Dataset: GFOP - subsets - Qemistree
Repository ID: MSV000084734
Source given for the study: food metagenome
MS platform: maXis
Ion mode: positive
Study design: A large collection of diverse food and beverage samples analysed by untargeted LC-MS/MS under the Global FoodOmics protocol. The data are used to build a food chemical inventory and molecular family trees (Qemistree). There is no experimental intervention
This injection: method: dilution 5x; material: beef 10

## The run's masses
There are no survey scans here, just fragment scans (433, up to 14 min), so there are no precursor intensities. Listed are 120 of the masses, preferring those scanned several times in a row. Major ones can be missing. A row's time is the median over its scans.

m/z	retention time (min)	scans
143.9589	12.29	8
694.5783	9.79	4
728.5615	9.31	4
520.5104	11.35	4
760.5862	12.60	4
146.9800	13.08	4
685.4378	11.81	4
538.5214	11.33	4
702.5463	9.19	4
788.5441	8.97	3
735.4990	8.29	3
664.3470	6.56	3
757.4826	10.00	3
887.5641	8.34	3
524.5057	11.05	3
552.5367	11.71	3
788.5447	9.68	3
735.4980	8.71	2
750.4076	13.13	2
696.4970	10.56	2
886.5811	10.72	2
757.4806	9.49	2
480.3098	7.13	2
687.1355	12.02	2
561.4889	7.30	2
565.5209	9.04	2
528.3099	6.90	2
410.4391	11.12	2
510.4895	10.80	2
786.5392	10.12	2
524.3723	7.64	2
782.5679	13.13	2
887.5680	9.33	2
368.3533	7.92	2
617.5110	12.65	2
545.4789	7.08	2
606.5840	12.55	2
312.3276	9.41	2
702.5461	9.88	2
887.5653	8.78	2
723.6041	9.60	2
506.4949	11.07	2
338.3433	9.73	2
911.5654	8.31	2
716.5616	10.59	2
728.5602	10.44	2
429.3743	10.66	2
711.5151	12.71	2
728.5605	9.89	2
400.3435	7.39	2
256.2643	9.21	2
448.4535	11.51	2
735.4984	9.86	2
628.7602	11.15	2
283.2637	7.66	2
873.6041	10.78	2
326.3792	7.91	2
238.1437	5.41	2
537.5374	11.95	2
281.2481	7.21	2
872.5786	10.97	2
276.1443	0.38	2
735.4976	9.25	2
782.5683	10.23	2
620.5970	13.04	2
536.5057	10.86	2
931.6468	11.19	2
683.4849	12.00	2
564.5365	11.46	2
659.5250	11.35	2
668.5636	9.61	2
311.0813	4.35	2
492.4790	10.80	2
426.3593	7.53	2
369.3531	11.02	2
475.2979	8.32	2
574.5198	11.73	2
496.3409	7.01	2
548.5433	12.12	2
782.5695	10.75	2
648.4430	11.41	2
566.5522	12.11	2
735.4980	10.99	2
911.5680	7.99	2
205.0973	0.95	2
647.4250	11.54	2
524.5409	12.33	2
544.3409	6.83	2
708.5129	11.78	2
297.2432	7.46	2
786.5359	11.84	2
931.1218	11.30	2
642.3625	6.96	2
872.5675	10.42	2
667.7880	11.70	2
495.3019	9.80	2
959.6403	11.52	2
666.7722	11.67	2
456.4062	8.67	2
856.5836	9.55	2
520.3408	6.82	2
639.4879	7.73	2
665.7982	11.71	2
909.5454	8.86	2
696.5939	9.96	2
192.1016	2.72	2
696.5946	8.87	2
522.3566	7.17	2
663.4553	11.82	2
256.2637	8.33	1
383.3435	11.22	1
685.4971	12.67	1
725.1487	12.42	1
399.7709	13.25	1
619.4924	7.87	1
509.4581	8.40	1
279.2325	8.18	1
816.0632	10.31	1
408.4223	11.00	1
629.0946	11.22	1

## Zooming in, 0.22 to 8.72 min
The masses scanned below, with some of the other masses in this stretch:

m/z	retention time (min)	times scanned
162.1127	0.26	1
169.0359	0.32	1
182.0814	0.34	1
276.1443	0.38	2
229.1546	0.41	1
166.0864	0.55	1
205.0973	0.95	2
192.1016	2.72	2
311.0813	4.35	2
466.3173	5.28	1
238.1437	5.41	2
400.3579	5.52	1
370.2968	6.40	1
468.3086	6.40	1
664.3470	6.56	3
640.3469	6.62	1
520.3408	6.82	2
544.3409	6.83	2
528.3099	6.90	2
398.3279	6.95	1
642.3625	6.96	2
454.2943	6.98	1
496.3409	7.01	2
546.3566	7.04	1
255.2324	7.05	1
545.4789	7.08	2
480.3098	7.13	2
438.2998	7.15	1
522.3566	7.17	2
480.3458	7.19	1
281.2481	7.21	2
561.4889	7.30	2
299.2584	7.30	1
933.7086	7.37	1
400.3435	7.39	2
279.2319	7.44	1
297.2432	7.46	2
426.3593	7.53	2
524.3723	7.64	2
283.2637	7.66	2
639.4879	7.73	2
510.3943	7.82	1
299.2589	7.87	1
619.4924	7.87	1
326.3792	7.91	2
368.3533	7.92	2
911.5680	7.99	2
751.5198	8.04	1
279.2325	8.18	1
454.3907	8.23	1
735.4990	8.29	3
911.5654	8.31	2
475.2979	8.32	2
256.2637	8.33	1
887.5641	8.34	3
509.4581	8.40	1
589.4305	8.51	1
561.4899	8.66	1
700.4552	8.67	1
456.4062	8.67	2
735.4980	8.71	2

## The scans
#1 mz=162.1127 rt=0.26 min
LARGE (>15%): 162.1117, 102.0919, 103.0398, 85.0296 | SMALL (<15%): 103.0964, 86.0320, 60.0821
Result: Composition C7H16NO3+; not identified further. Confidence 1.00.
Peak formulas, by exact mass: m/z 102.0919 C5H12NO+; m/z 103.0398 C4H7O3+; m/z 162.1117 precursor

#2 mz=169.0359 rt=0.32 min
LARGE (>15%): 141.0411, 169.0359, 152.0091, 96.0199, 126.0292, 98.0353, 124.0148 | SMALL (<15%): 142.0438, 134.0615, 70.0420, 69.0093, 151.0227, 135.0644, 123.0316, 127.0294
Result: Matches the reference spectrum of Uric acid. Formula C5H4N4O3, ion [M+H]+, structure O=c1[nH]c(=O)c2[nH]c(=O)[nH]c2[nH]1. Compound class: Imidazopyrimidines.
Peak formulas, by exact mass: m/z 69.0093 C2HN2O+; m/z 96.0199 C3H2N3O+; m/z 98.0353 C3H4N3O+; m/z 124.0148 C4H2N3O2+; m/z 126.0292 C4H4N3O2+; m/z 141.0411 C4H5N4O2+; m/z 169.0359 precursor

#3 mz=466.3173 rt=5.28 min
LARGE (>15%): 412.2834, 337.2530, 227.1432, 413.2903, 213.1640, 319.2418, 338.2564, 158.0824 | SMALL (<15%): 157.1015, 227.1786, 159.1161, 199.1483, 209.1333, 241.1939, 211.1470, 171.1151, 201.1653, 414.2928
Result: Level 3: C26H43NO6 | [M+H]+ | glycocholic acid or isomer | CC(CCC(=O)NCC(=O)O)C1CCC2C3C(O)CC4CC(O)CCC4(C)C3CC(O)C12C. (Lipids and lipid-like molecules / Steroids and steroid derivatives).
Peak formulas, by exact mass: m/z 157.1015 C12H13+; m/z 158.0824 C7H12NO3+; m/z 199.1483 C15H19+; m/z 209.1333 C16H17+; m/z 213.1640 C16H21+; m/z 227.1432 C16H19O+; m/z 319.2418 C24H31+; m/z 337.2530 C24H33O+; m/z 412.2834 C23H40O6+•; m/z 413.2903 C23H41O6+

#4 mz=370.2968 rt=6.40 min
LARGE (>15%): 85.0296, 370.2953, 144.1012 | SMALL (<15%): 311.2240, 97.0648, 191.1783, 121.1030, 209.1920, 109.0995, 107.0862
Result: Level 3: CAR 14:1 | C21H39NO4 | [M+H]+.
Peak formulas, by exact mass: m/z 85.0296 C4H5O2+; m/z 97.0648 C6H9O+; m/z 370.2953 precursor

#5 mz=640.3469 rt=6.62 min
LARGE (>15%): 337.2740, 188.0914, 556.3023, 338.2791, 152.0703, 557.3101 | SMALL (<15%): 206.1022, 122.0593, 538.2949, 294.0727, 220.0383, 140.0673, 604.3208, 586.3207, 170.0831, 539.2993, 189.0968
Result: C29H55NO12P+; most likely C29H54NO12P as [M+H]+. No structure assigned. Confidence 0.98. Likely class: Glycerophospholipids.
Peak formulas, by exact mass: m/z 122.0593 C7H8NO+; m/z 152.0703 C8H10NO2+; m/z 188.0914 C8H14NO4+; m/z 206.1022 C8H16NO5+; m/z 220.0383 C7H11NO5P+; m/z 337.2740 C21H37O3+; m/z 538.2949 C28H45NO7P+; m/z 557.3101 C25H50O11P+
Ranked candidates for C29H54NO12P [M+H]+: CCCCCC=CCC=CCCCCCCCC(=O)OCC(O)COP(=O)(O)OCCNCC1(O)OCC(O)C(O)C1O: 0.44; CCCCCC=CCC=CCCCCCCCC(=O)OC(CO)COP(=O)(O)OCCNCC1(O)OCC(O)C(O)C1O: 0.27; Hexosyl LPE 18:2, CCCCCC=CCC=CCCCCCCCC(=O)OC(CO)COP(=O)(O)OCCNC1OC(CO)C(O)C(O)C1O: 0.06; something else: 0.23

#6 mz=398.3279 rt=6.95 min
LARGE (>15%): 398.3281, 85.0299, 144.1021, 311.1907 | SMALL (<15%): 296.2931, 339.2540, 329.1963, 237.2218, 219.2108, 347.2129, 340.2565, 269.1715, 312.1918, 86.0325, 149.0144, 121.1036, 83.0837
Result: Level 3: CAR 16:1 | C23H43NO4 | [M+H]+.
Peak formulas, by exact mass: m/z 144.1021 C7H14NO2+; m/z 219.2108 C16H27+; m/z 237.2218 C16H29O+; m/z 339.2540 C20H35O4+; m/z 398.3281 precursor

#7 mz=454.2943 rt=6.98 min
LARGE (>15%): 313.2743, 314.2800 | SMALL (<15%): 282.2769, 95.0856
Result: Composition C21H45NO7P+; not identified further. Confidence 1.00. Likely class: Glycerophospholipids.
Peak formulas, by exact mass: m/z 95.0856 C7H11+; m/z 313.2743 C19H37O3+

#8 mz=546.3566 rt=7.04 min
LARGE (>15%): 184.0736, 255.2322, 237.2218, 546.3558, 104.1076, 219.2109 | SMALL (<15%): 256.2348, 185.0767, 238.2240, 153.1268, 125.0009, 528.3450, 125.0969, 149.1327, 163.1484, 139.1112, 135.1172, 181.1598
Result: LPC 20:3, C28H52NO7P, [M+H]+; lysophosphatidylcholine by its class-specific fragments.
Peak formulas, by exact mass: m/z 104.1076 C5H14NO+; m/z 125.0009 C2H6O4P+; m/z 125.0969 C8H13O+; m/z 135.1172 C10H15+; m/z 139.1112 C9H15O+; m/z 149.1327 C11H17+; m/z 153.1268 C10H17O+; m/z 163.1484 C12H19+; m/z 181.1598 C12H21O+; m/z 184.0736 C5H15NO4P+; m/z 219.2109 C16H27+; m/z 237.2218 C16H29O+; m/z 255.2322 C16H31O2+; m/z 528.3450 C28H51NO6P+; m/z 546.3558 precursor

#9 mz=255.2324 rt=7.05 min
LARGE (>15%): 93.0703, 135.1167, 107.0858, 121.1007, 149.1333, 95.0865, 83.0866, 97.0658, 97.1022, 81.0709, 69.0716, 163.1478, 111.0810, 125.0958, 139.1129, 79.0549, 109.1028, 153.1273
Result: Composition C16H31O2+; not identified further. Confidence 1.00. Likely class: Fatty Acyls.
Peak formulas, by exact mass: m/z 79.0549 C6H7+; m/z 81.0709 C6H9+; m/z 83.0866 C6H11+; m/z 93.0703 C7H9+; m/z 95.0865 C7H11+; m/z 97.0658 C6H9O+; m/z 97.1022 C7H13+; m/z 107.0858 C8H11+; m/z 111.0810 C7H11O+; m/z 121.1007 C9H13+; m/z 125.0958 C8H13O+; m/z 135.1167 C10H15+; m/z 139.1129 C9H15O+; m/z 153.1273 C10H17O+

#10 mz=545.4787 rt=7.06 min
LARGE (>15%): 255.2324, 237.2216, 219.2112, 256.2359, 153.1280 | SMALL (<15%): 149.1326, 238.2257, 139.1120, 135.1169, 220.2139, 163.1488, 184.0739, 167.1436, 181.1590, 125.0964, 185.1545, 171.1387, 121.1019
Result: Composition C32H65O6+; not identified further. Confidence 0.99. Likely class: Fatty Acyls.
Peak formulas, by exact mass: m/z 121.1019 C9H13+; m/z 125.0964 C8H13O+; m/z 135.1169 C10H15+; m/z 139.1120 C9H15O+; m/z 149.1326 C11H17+; m/z 153.1280 C10H17O+; m/z 163.1488 C12H19+; m/z 167.1436 C11H19O+; m/z 171.1387 C10H19O2+; m/z 181.1590 C12H21O+; m/z 185.1545 C11H21O2+; m/z 219.2112 C16H27+; m/z 237.2216 C16H29O+; m/z 255.2324 C16H31O2+

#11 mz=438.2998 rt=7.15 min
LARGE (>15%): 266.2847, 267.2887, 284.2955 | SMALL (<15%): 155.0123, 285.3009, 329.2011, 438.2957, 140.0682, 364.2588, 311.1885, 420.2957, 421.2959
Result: A weak lead: LPE O-16:1, C21H44NO6P, [M+H]+. This scan alone may not settle the call. Confidence 0.53.
Peak formulas, by exact mass: m/z 266.2847 C18H36N+; m/z 284.2955 C18H38NO+; m/z 438.2957 precursor

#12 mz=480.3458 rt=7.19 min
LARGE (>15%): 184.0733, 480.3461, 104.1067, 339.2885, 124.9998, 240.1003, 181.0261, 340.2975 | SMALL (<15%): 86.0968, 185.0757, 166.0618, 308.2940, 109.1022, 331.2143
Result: C24H51NO6P+; most likely C24H50NO6P as [M+H]+. No structure assigned. Confidence 0.97. Likely class: Glycerophospholipids.
Peak formulas, by exact mass: m/z 86.0968 C5H12N+; m/z 104.1067 C5H14NO+; m/z 109.1022 C8H13+; m/z 124.9998 C2H6O4P+; m/z 181.0261 C5H10O5P+; m/z 184.0733 C5H15NO4P+; m/z 240.1003 C8H19NO5P+; m/z 480.3461 precursor

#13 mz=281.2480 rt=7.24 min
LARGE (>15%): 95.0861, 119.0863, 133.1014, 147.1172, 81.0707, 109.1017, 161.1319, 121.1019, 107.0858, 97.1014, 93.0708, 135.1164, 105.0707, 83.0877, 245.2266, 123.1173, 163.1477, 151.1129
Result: Composition C18H33O2+; not identified further. Confidence 1.00. Likely class: Fatty Acyls.
Peak formulas, by exact mass: m/z 81.0707 C6H9+; m/z 93.0708 C7H9+; m/z 95.0861 C7H11+; m/z 97.1014 C7H13+; m/z 105.0707 C8H9+; m/z 107.0858 C8H11+; m/z 109.1017 C8H13+; m/z 119.0863 C9H11+; m/z 121.1019 C9H13+; m/z 123.1173 C9H15+; m/z 133.1014 C10H13+; m/z 135.1164 C10H15+; m/z 147.1172 C11H15+; m/z 151.1129 C10H15O+; m/z 163.1477 C12H19+; m/z 245.2266 C18H29+

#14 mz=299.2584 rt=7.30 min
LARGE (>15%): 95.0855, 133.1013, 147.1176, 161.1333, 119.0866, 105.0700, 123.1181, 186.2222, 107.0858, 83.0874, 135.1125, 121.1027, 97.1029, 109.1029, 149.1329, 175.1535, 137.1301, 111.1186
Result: Composition C18H35O3+; not identified further. Confidence 0.98.
Peak formulas, by exact mass: m/z 95.0855 C7H11+; m/z 105.0700 C8H9+; m/z 107.0858 C8H11+; m/z 119.0866 C9H11+; m/z 123.1181 C9H15+; m/z 133.1013 C10H13+; m/z 147.1176 C11H15+; m/z 149.1329 C11H17+; m/z 161.1333 C12H17+

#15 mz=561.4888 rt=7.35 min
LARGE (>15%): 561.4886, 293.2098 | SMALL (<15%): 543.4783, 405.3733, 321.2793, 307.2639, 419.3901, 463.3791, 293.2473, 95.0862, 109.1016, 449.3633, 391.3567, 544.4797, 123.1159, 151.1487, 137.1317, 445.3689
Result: Composition C36H65O4+; not identified further. Confidence 0.99. Likely class: Fatty Acyls.
Peak formulas, by exact mass: m/z 95.0862 C7H11+; m/z 109.1016 C8H13+; m/z 151.1487 C11H19+; m/z 293.2473 C19H33O2+; m/z 307.2639 C20H35O2+; m/z 321.2793 C21H37O2+; m/z 391.3567 C26H47O2+; m/z 405.3733 C27H49O2+; m/z 419.3901 C28H51O2+; m/z 445.3689 C29H49O3+; m/z 449.3633 C28H49O4+; m/z 463.3791 C29H51O4+; m/z 543.4783 C36H63O3+; m/z 561.4886 precursor

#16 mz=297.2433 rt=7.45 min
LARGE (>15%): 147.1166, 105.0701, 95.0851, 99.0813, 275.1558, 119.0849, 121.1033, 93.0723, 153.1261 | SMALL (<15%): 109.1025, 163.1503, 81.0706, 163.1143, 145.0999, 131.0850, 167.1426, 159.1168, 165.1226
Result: A weak lead: FA 18:2;O, C18H32O3, [M+H]+. This scan alone may not settle the call. Confidence 0.52.
Peak formulas, by exact mass: m/z 81.0706 C6H9+; m/z 95.0851 C7H11+; m/z 99.0813 C6H11O+; m/z 105.0701 C8H9+; m/z 119.0849 C9H11+; m/z 131.0850 C10H11+; m/z 147.1166 C11H15+; m/z 159.1168 C12H15+; m/z 167.1426 C11H19O+

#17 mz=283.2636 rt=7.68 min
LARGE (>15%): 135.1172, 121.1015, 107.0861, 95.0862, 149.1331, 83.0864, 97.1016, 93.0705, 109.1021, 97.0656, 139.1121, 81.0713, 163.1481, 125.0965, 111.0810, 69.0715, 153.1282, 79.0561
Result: Composition C18H35O2+; not identified further. Confidence 1.00. Likely class: Fatty Acyls.
Peak formulas, by exact mass: m/z 83.0864 C6H11+; m/z 93.0705 C7H9+; m/z 95.0862 C7H11+; m/z 97.0656 C6H9O+; m/z 97.1016 C7H13+; m/z 107.0861 C8H11+; m/z 109.1021 C8H13+; m/z 111.0810 C7H11O+; m/z 121.1015 C9H13+; m/z 125.0965 C8H13O+; m/z 135.1172 C10H15+; m/z 139.1121 C9H15O+; m/z 149.1331 C11H17+; m/z 153.1282 C10H17O+

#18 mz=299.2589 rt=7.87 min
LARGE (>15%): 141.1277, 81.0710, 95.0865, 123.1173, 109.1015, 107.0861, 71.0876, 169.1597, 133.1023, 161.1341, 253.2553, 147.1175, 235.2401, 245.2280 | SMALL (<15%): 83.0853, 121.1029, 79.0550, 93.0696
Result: Tentatively 10-Oxooctadecanoic acid, CCCCCCCCC(=O)CCCCCCCCC(=O)O (C18H34O3, [M+H]+). Confidence 0.65. Likely class: Fatty Acyls.
Peak formulas, by exact mass: m/z 79.0550 C6H7+; m/z 81.0710 C6H9+; m/z 83.0853 C6H11+; m/z 93.0696 C7H9+; m/z 95.0865 C7H11+; m/z 107.0861 C8H11+; m/z 109.1015 C8H13+; m/z 123.1173 C9H15+; m/z 133.1023 C10H13+; m/z 141.1277 C9H17O+; m/z 147.1175 C11H15+; m/z 169.1597 C11H21O+; m/z 245.2280 C18H29+
Ranked candidates for C18H34O3 [M+H]+: 10-Oxooctadecanoic acid, CCCCCCCCC(=O)CCCCCCCCC(=O)O: 0.65; something else: 0.35

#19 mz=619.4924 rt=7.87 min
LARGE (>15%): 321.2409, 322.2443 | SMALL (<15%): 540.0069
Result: Appears at about the same time as scan 18, and together they fit one molecule, C18H34O3, as [M+H]+ there and [2M+Na]+ here. The ion is then C36H68NaO6+.
Peak formulas, by exact mass: m/z 321.2409 C18H34NaO3+

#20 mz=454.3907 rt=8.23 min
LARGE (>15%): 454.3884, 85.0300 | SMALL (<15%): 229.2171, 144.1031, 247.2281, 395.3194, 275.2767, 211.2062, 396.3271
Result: acylcarnitine; CAR 20:1; C27H51NO4; [M+H]+.
Peak formulas, by exact mass: m/z 144.1031 C7H14NO2+; m/z 211.2062 C14H27O+; m/z 229.2171 C14H29O2+; m/z 247.2281 C14H31O3+; m/z 454.3884 precursor

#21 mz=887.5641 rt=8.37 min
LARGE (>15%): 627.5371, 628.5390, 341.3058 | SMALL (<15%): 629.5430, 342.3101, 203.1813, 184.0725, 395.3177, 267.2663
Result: C47H84O13P+; most likely C47H83O13P as [M+H]+. No structure assigned. Confidence 0.99. Likely class: Glycerophospholipids.
Peak formulas, by exact mass: m/z 341.3058 C21H41O3+; m/z 627.5371 C41H71O4+

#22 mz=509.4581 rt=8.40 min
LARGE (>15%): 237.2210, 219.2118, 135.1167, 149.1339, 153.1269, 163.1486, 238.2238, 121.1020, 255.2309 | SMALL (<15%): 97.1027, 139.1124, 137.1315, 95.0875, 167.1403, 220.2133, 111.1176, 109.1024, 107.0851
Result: Composition C32H61O4+; not identified further. Confidence 1.00. Likely class: Fatty Acyls.
Peak formulas, by exact mass: m/z 107.0851 C8H11+; m/z 109.1024 C8H13+; m/z 111.1176 C8H15+; m/z 121.1020 C9H13+; m/z 135.1167 C10H15+; m/z 139.1124 C9H15O+; m/z 153.1269 C10H17O+; m/z 163.1486 C12H19+; m/z 219.2118 C16H27+; m/z 237.2210 C16H29O+

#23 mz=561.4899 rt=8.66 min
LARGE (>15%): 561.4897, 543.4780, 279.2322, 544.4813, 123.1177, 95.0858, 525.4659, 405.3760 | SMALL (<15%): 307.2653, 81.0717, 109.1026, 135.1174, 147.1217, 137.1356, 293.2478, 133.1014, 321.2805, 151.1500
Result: Composition C36H65O4+; not identified further.

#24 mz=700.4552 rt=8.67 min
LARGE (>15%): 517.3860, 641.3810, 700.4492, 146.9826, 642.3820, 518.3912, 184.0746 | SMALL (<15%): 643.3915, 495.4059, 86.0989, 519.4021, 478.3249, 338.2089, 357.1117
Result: C35H68NNaO9P+; most likely C35H68NO9P as [M+Na]+. No structure assigned. Confidence 0.97. Likely class: Glycerophospholipids.
Peak formulas, by exact mass: m/z 146.9826 C2H5NaO4P+; m/z 495.4059 C30H55O5+; m/z 517.3860 C30H54NaO5+; m/z 519.4021 C30H56NaO5+; m/z 641.3810 C32H59NaO9P+; m/z 700.4492 precursor

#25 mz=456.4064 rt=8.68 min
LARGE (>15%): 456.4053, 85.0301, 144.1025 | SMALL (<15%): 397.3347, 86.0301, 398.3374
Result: Composition C27H54NO4+; not identified further. This scan alone may not settle the call.

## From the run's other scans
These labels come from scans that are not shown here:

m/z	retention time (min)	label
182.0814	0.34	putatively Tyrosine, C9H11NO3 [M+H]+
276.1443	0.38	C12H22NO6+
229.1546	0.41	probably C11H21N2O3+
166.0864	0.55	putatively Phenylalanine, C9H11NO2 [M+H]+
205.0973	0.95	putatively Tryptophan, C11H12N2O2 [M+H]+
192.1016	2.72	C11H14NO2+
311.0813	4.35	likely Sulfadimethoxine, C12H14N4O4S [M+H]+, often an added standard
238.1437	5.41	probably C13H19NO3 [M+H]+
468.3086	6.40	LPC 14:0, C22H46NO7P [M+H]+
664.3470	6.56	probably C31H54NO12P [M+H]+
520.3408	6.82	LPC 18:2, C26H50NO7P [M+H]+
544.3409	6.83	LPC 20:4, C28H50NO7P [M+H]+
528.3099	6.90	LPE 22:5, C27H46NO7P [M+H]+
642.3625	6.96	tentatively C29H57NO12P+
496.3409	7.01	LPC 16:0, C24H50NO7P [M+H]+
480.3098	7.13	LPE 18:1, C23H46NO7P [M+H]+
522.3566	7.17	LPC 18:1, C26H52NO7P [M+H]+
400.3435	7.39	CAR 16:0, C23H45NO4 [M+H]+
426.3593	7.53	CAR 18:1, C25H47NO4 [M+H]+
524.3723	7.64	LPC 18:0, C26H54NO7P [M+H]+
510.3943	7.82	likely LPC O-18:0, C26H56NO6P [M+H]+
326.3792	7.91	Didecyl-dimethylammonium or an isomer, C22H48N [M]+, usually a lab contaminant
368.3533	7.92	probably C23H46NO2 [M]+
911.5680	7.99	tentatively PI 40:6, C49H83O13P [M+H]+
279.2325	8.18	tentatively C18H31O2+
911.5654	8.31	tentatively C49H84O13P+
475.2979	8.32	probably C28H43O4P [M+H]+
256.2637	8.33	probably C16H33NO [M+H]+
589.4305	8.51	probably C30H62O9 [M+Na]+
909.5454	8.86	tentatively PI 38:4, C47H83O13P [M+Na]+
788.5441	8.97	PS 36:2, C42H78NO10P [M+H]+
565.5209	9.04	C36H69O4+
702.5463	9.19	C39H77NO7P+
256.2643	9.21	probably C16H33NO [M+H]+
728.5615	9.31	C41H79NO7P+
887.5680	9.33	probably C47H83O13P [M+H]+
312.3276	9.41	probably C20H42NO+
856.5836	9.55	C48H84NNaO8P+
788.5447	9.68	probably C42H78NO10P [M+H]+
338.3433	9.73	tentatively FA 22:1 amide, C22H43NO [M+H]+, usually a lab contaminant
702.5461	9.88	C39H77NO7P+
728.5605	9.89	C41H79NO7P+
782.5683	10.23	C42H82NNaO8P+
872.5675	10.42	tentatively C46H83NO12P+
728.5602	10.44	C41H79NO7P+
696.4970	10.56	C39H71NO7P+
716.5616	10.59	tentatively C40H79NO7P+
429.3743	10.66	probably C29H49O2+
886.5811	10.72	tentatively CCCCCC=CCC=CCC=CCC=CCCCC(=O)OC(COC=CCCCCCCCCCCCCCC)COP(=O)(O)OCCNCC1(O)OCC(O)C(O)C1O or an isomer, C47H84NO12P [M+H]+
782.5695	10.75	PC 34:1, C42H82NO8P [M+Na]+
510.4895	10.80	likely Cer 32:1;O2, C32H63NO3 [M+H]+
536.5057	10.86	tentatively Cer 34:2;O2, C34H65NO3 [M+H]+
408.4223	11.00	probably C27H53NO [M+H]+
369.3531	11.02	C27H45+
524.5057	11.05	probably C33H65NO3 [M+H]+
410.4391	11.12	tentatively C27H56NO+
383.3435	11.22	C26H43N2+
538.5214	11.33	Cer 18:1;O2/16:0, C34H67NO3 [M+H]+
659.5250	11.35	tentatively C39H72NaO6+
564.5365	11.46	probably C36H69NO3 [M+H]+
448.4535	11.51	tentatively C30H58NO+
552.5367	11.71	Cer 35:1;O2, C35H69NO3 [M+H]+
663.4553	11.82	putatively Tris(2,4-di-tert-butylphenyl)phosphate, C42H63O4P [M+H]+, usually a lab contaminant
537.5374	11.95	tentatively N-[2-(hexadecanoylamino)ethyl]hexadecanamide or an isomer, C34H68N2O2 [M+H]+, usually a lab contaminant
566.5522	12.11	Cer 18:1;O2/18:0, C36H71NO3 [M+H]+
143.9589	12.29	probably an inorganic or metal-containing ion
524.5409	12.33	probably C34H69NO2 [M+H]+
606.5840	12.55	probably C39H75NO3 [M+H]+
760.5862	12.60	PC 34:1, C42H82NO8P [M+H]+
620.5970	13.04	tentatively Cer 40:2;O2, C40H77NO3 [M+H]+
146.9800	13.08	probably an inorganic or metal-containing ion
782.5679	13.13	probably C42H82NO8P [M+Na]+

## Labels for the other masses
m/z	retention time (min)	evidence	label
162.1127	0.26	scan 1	C7H16NO3+
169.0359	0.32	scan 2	putatively Uric acid, C5H4N4O3 [M+H]+
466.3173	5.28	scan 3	tentatively glycocholic acid or an isomer, C26H43NO6 [M+H]+
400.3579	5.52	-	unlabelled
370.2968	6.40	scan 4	CAR 14:1, C21H39NO4 [M+H]+
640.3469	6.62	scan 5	probably C29H54NO12P [M+H]+
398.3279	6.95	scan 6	CAR 16:1, C23H43NO4 [M+H]+
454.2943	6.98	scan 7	C21H45NO7P+
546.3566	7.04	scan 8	LPC 20:3, C28H52NO7P [M+H]+
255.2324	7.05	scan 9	C16H31O2+
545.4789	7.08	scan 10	C32H65O6+
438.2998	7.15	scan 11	tentatively LPE O-16:1, C21H44NO6P [M+H]+
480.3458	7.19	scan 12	probably C24H50NO6P [M+H]+
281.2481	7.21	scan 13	C18H33O2+
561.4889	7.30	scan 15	C36H65O4+
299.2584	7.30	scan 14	C18H35O3+
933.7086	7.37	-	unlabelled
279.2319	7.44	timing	probably [M+H-H2O]+ of the molecule that gives 297.2432 (tentatively FA 18:2;O)
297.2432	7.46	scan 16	tentatively FA 18:2;O, C18H32O3 [M+H]+
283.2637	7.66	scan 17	C18H35O2+
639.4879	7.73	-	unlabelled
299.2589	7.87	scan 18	tentatively 10-Oxooctadecanoic acid, C18H34O3 [M+H]+
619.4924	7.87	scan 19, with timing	probably [2M+Na]+ of the molecule that gives 299.2589 (tentatively 10-Oxooctadecanoic acid)
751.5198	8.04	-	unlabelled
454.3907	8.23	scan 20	CAR 20:1, C27H51NO4 [M+H]+
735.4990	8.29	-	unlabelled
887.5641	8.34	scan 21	probably C47H83O13P [M+H]+
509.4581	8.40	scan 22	C32H61O4+
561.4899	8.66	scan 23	probably C36H65O4+
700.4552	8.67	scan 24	probably C35H68NO9P [M+Na]+
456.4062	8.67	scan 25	probably C27H54NO4+
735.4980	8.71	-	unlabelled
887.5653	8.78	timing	probably [M+H]+ of the molecule that gives 909.5454 (tentatively PI 38:4)
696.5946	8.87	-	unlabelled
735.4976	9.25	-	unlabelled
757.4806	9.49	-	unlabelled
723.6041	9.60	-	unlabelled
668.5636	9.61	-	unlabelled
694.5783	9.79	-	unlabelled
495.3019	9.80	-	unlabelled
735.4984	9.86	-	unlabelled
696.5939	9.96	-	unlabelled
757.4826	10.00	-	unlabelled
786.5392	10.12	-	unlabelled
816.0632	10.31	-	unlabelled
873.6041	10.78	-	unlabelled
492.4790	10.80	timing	probably [M+H-H2O]+ of the molecule that gives 510.4895 (likely Cer 32:1;O2)
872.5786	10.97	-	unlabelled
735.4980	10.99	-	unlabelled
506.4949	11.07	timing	probably [M+H-H2O]+ of the molecule that gives 524.5057 (C33H65NO3)
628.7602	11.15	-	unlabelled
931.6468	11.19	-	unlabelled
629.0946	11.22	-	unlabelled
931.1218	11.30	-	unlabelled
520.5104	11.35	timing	probably [M+H-H2O]+ of the molecule that gives 538.5214 (Cer 18:1;O2/16:0)
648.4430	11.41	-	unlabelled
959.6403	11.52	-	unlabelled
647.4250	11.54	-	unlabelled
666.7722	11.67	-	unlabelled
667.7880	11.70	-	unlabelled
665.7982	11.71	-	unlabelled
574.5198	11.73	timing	probably [M+Na]+ of the molecule that gives 552.5367 (Cer 35:1;O2)
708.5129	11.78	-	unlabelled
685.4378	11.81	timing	probably [M+Na]+ of the molecule that gives 663.4553 (putatively Tris(2,4-di-tert-butylphenyl)phosphate), usually a lab contaminant
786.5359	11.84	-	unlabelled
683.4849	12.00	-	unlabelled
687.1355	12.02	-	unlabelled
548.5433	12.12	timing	probably [M+H-H2O]+ of the molecule that gives 566.5522 (Cer 18:1;O2/18:0)
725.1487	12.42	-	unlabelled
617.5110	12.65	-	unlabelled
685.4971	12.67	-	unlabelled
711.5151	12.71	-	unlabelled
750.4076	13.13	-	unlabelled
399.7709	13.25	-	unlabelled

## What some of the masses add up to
- At 7.46 min, 2 masses probably come from one molecule, tentatively FA 18:2;O (C18H32O3): 297.2432 [M+H]+ and 279.2319 [M+H-H2O]+.
- At 7.87 min, 2 masses probably come from one molecule, tentatively 10-Oxooctadecanoic acid (C18H34O3): 299.2589 [M+H]+ and 619.4924 [2M+Na]+.
- At 8.86 min, 2 masses probably come from one molecule, tentatively PI 38:4 (C47H83O13P): 909.5454 [M+Na]+ and 887.5653 [M+H]+.
- At 10.80 min, 2 masses probably come from one molecule, likely Cer 32:1;O2 (C32H63NO3): 510.4895 [M+H]+ and 492.4790 [M+H-H2O]+.
- At 11.05 min, 2 masses probably come from one molecule, C33H65NO3: 524.5057 [M+H]+ and 506.4949 [M+H-H2O]+.
- At 11.33 min, 2 masses probably come from one molecule, Cer 18:1;O2/16:0 (C34H67NO3): 538.5214 [M+H]+ and 520.5104 [M+H-H2O]+.
- At 11.71 min, 2 masses probably come from one molecule, Cer 35:1;O2 (C35H69NO3): 552.5367 [M+H]+ and 574.5198 [M+Na]+.
- At 11.82 min, 2 masses probably come from one molecule, putatively Tris(2,4-di-tert-butylphenyl)phosphate (C42H63O4P), usually a lab contaminant: 663.4553 [M+H]+ and 685.4378 [M+Na]+.
- At 12.11 min, 2 masses probably come from one molecule, Cer 18:1;O2/18:0 (C36H71NO3): 566.5522 [M+H]+ and 548.5433 [M+H-H2O]+.